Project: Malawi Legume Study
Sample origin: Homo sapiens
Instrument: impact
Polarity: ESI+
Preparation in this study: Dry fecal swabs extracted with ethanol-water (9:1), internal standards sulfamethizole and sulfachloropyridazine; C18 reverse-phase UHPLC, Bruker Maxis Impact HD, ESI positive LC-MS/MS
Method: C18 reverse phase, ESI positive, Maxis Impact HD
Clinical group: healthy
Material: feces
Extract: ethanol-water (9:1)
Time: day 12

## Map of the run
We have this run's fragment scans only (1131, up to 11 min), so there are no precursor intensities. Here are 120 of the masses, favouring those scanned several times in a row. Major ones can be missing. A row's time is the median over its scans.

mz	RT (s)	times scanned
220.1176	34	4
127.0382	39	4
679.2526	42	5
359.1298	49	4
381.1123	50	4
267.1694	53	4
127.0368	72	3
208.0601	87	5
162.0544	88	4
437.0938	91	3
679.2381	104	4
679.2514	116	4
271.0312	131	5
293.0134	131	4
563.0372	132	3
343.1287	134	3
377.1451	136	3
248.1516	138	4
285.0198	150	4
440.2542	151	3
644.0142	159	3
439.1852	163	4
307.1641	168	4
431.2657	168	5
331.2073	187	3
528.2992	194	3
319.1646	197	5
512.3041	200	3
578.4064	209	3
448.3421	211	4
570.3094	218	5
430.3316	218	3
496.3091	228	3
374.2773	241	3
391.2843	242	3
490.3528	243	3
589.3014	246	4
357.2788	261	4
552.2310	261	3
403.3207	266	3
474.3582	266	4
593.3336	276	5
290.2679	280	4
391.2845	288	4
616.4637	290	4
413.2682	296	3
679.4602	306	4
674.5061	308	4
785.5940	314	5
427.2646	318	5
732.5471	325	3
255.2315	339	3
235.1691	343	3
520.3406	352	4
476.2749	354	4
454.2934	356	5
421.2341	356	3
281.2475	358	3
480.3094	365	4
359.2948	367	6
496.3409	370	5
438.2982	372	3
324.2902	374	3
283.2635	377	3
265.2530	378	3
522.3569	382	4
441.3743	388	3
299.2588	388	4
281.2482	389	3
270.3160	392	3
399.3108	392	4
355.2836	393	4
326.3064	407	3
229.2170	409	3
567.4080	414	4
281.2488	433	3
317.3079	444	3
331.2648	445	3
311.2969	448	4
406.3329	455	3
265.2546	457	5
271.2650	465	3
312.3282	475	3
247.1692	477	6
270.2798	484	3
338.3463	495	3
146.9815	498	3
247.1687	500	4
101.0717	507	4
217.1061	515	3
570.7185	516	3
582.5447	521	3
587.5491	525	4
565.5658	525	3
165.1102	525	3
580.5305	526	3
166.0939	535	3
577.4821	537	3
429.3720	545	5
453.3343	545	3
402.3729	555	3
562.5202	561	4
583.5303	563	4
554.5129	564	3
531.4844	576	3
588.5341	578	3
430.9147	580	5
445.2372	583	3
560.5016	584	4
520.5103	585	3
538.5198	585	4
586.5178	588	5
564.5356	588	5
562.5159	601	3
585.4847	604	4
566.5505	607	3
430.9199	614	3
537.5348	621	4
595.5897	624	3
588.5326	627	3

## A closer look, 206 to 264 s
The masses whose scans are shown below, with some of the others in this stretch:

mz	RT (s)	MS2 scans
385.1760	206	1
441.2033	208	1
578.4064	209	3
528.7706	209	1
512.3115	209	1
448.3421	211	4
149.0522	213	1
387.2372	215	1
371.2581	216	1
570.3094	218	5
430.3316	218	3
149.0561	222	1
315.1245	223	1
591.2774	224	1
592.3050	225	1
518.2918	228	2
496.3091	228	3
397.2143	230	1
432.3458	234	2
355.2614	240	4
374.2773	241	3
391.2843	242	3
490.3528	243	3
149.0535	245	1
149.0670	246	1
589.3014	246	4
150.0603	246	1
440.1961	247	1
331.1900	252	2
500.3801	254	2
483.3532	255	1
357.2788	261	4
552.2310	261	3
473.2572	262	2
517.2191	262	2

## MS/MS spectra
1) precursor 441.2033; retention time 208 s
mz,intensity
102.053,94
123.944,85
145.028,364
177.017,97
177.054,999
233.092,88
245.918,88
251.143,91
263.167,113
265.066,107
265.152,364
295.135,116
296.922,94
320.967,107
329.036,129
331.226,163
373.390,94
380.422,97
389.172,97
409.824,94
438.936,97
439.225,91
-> Likely Diferuloyl putrescine, COc1cc(C=CC(=O)NCCCCNC(=O)C=Cc2ccc(O)c(OC)c2)ccc1O or a close isomer (C24H28N2O6, [M+H]+).
Assigned peaks: 389.172: C20H25N2O6+ (loss of C4H4); 251.143: C18H19O+; 233.092: C12H13N2O3+; 177.054: C10H9O3+; 177.017: C9H5O4+; 145.028: C9H5O2+; 102.053: C4H8NO2+
Structure candidates for C24H28N2O6 [M+H]+, most likely first: Diferuloyl putrescine, COc1cc(C=CC(=O)NCCCCNC(=O)C=Cc2ccc(O)c(OC)c2)ccc1O, p=0.44; COc1ccc(C=CC(=O)NCCCCNC(=O)C=Cc2ccc(OC)c(O)c2)cc1O, p=0.11; none of these, p=0.45

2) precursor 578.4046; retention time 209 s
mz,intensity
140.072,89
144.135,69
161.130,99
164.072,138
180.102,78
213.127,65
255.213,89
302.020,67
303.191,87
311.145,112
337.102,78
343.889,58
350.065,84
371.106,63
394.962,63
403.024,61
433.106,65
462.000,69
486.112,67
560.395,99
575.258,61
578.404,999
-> Tentative composition C33H56NO7+. A better scan would help confirm this.

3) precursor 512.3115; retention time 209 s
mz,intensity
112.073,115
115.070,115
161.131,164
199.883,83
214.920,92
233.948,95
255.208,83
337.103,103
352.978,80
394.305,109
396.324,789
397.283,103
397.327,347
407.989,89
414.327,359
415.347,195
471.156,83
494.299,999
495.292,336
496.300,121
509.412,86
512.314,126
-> Tentative composition C29H42N3O5+.

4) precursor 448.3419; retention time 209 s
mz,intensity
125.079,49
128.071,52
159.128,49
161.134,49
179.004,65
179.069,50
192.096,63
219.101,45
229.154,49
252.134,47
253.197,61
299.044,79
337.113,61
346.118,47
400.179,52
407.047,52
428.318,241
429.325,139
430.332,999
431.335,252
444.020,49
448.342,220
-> Tentative composition C27H46NO4+. Class: Steroids and steroid derivatives.
Assigned peaks: 448.342: C27H46NO4+ precursor; 430.332: C27H44NO3+ (loss of H2O); 219.101: C13H15O3+; 179.069: C10H11O3+; 128.071: C6H10NO2+

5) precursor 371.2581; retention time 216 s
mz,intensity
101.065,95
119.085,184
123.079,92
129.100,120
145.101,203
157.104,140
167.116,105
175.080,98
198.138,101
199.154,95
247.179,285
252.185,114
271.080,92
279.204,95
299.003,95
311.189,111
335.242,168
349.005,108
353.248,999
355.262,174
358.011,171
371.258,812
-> Losses from the precursor: H2O to 353.248. Small ions: 145.101 C11H13+, 119.085 C9H11+.

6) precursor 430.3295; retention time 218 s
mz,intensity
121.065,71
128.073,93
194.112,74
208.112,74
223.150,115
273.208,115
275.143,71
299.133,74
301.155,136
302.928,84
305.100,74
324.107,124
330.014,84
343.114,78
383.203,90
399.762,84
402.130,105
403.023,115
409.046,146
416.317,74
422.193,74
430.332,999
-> Tentative composition C27H44NO3+. A better scan would help confirm this.

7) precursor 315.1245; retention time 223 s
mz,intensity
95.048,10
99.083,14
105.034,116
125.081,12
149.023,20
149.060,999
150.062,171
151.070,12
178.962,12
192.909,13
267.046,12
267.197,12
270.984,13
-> Likely Diethylene glycol dibenzoate, O=C(OCCOCCOC(=O)c1ccccc1)c1ccccc1 (C18H18O5, [M+H]+).
Assigned peaks: 149.060: C9H9O2+; 105.034: C7H5O+ benzoyl
Structure candidates for C18H18O5 [M+H]+, most likely first: Diethylene glycol dibenzoate, O=C(OCCOCCOC(=O)c1ccccc1)c1ccccc1, p=0.84; none of these, p=0.16

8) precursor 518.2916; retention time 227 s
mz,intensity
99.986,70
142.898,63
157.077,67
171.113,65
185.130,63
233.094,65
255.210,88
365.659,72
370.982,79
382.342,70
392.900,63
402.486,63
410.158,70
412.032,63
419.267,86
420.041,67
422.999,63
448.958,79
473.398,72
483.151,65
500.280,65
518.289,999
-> The ion is C27H45NNaO5S+. This ion alone may not settle the call.

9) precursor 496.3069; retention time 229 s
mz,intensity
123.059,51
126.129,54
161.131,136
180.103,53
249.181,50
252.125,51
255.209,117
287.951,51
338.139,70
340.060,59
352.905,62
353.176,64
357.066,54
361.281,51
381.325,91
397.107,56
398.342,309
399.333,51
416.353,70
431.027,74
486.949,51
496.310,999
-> Tentative composition C27H46NO5S+. A better scan would help confirm this.

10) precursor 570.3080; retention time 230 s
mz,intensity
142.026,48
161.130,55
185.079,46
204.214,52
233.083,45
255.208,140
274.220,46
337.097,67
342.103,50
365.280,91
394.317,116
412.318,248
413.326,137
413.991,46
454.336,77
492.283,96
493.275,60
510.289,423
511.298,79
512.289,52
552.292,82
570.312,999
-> Tentative composition C29H48NO8S+. A better scan would help confirm this.
Assigned peaks: 570.312: C29H48NO8S+ precursor; 510.289: C27H44NO6S+ (loss of C2H4O2); 493.275: C27H41O8+ (loss of C2H7NS); 454.336: C26H48NO3S+; 412.318: C27H42NO2+; 365.280: C26H37O+; 274.220: C15H32NOS+; 233.083: C10H17O4S+; 185.079: C9H13O4+

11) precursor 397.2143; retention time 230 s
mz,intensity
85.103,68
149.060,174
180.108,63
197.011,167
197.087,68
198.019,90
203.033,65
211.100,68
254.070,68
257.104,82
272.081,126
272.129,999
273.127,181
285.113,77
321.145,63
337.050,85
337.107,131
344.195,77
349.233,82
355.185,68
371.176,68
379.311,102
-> Likely formula C23H28N2O4 ([M+H]+, ion C23H29N2O4+). A better scan would help confirm this.
Assigned peaks: 285.113: C17H17O4+; 273.127: C20H17O+; 272.129: C16H18NO3+; 203.033: C11H7O4+; 149.060: C9H9O2+

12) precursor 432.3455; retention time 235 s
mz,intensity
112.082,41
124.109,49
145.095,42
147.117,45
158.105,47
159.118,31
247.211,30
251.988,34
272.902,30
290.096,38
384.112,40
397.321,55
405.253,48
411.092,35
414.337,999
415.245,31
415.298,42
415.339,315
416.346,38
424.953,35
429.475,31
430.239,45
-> Tentative composition C27H46NO3+.
Assigned peaks: 414.337: C27H44NO2+ (loss of H2O); 147.117: C11H15+

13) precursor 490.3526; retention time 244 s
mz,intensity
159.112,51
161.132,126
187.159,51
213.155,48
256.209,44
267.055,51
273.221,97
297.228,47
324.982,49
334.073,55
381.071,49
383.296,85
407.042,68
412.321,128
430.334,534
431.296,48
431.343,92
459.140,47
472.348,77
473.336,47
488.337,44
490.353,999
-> Tentative composition C29H48NO5+.

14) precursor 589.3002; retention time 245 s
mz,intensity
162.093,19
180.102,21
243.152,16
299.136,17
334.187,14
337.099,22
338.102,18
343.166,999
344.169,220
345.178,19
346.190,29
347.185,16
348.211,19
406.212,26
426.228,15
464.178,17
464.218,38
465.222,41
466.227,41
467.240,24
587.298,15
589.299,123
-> Tentatively C=CC1=C(C)C(CC2=NC(=Cc3[nH]c(CC4NC(=O)C(C)=C4CC)c(C)c3CCC(=O)O)C(CCC(=O)O)=C2C)NC1=O (C33H40N4O6, [M+H]+). Class: Tetrapyrroles and derivatives. A better scan would help confirm this.
Assigned peaks: 589.299: C33H41N4O6+ precursor; 343.166: C19H23N2O4+
Structure candidates for C33H40N4O6 [M+H]+, most likely first: C=CC1=C(C)C(CC2=NC(=Cc3[nH]c(CC4NC(=O)C(C)=C4CC)c(C)c3CCC(=O)O)C(CCC(=O)O)=C2C)NC1=O, p=0.53; none of these, p=0.47

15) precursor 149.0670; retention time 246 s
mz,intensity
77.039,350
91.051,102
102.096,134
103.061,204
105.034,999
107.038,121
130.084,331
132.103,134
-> Losses from the precursor: CH2O2 to 103.061.

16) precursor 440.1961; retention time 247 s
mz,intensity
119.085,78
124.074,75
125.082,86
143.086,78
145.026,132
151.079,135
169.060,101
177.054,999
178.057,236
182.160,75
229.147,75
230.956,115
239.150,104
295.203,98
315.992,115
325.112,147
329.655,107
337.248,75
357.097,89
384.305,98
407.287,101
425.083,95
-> Small ions: 143.086 C11H11+, 119.085 C9H11+.

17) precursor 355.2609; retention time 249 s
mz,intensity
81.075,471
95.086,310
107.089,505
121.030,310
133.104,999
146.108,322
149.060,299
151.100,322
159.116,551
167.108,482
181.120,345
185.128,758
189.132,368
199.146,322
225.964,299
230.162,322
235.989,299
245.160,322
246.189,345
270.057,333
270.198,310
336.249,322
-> Small ions: 167.108 C10H15O2+, 159.116 C12H15+, 95.086 C7H11+.

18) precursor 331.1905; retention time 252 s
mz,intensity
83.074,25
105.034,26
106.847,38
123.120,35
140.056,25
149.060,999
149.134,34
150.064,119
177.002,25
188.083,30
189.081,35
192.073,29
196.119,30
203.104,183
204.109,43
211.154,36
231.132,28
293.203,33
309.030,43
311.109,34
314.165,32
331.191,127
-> The ion is C20H27O4+. A better scan would help confirm this.
Assigned peaks: 331.191: C20H27O4+ precursor; 149.060: C9H9O2+

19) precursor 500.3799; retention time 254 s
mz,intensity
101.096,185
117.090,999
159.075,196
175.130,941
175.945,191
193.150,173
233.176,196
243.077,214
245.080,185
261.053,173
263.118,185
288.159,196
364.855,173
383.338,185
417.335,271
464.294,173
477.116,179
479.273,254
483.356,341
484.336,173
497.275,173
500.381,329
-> Tentatively PPG (8), CC(O)COC(C)COC(C)COC(C)COC(C)COC(C)COC(C)COC(C)CO (C24H50O9, [M+NH4]+). Much of the strong signal is not assigned to this ion.

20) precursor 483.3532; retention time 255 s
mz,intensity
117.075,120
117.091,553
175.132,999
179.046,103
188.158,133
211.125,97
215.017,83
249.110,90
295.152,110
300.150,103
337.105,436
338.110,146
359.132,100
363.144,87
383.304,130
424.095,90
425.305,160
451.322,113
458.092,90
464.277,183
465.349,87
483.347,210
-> Elutes with scan 19, and together they fit one molecule, C24H50O9, as [M+NH4]+ there and [M+H]+ here. Likely PPG (8), CC(O)COC(C)COC(C)COC(C)COC(C)COC(C)COC(C)COC(C)CO (C24H50O9, [M+H]+). Class: Organooxygen compounds.
Assigned peaks: 483.347: C24H51O9+ precursor; 451.322: C23H47O8+ (loss of CH4O); 175.132: C9H19O3+; 117.091: C6H13O2+
Structure candidates for C24H50O9 [M+H]+, most likely first: PPG (8), CC(O)COC(C)COC(C)COC(C)COC(C)COC(C)COC(C)COC(C)CO, p=0.79; none of these, p=0.21

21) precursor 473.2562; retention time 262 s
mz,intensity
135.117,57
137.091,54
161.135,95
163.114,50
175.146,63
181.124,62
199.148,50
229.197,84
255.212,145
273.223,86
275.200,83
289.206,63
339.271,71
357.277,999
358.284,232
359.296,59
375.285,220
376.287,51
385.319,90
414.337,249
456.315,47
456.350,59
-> Likely formula C24H40O7S ([M+H]+, ion C24H41O7S+). Much of the strong signal is not assigned to this ion.

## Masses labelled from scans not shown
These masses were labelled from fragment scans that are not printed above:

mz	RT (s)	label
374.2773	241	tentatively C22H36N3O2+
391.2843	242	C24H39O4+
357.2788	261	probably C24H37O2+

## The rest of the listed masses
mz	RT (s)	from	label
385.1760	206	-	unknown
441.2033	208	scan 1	likely Diferuloyl putrescine or an isomer, C24H28N2O6 [M+H]+
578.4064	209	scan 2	tentatively C33H56NO7+
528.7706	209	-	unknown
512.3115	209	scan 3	tentatively C29H42N3O5+
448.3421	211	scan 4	tentatively C27H46NO4+
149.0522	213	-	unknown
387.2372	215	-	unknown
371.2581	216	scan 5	unknown
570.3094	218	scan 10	tentatively C29H48NO8S+
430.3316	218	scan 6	tentatively C27H44NO3+
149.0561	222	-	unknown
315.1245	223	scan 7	likely Diethylene glycol dibenzoate, C18H18O5 [M+H]+, usually a lab contaminant
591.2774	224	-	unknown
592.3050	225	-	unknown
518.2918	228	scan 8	probably C27H45NNaO5S+
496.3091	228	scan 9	tentatively C27H46NO5S+
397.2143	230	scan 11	probably C23H28N2O4 [M+H]+
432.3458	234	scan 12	tentatively C27H46NO3+
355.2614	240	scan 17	unknown
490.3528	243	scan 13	tentatively C29H48NO5+
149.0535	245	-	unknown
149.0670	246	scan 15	unknown
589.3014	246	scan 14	tentatively C=CC1=C(C)C(CC2=NC(=Cc3[nH]c(CC4NC(=O)C(C)=C4CC)c(C)c3CCC(=O)O)C(CCC(=O)O)=C2C)NC1=O, C33H40N4O6 [M+H]+
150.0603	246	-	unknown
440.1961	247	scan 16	unknown
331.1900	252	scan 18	probably C20H27O4+
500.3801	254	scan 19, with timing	probably [M+NH4]+ of the molecule that gives 483.3532 (likely PPG (8)), usually a lab contaminant
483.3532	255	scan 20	likely PPG (8), C24H50O9 [M+H]+, usually a lab contaminant
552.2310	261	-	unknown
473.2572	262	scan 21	probably C24H40O7S [M+H]+ (the spectrum may be mixed)
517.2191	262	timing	probably [M+2Na-H]+ of the molecule that gives 473.2572 (C24H40O7S)

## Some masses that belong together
- At 255 s, 2 masses probably come from one molecule, likely PPG (8) (C24H50O9), usually a lab contaminant: 483.3532 [M+H]+ and 500.3801 [M+NH4]+.
- At 262 s, 2 masses probably come from one molecule, C24H40O7S: 473.2572 [M+H]+ and 517.2191 [M+2Na-H]+.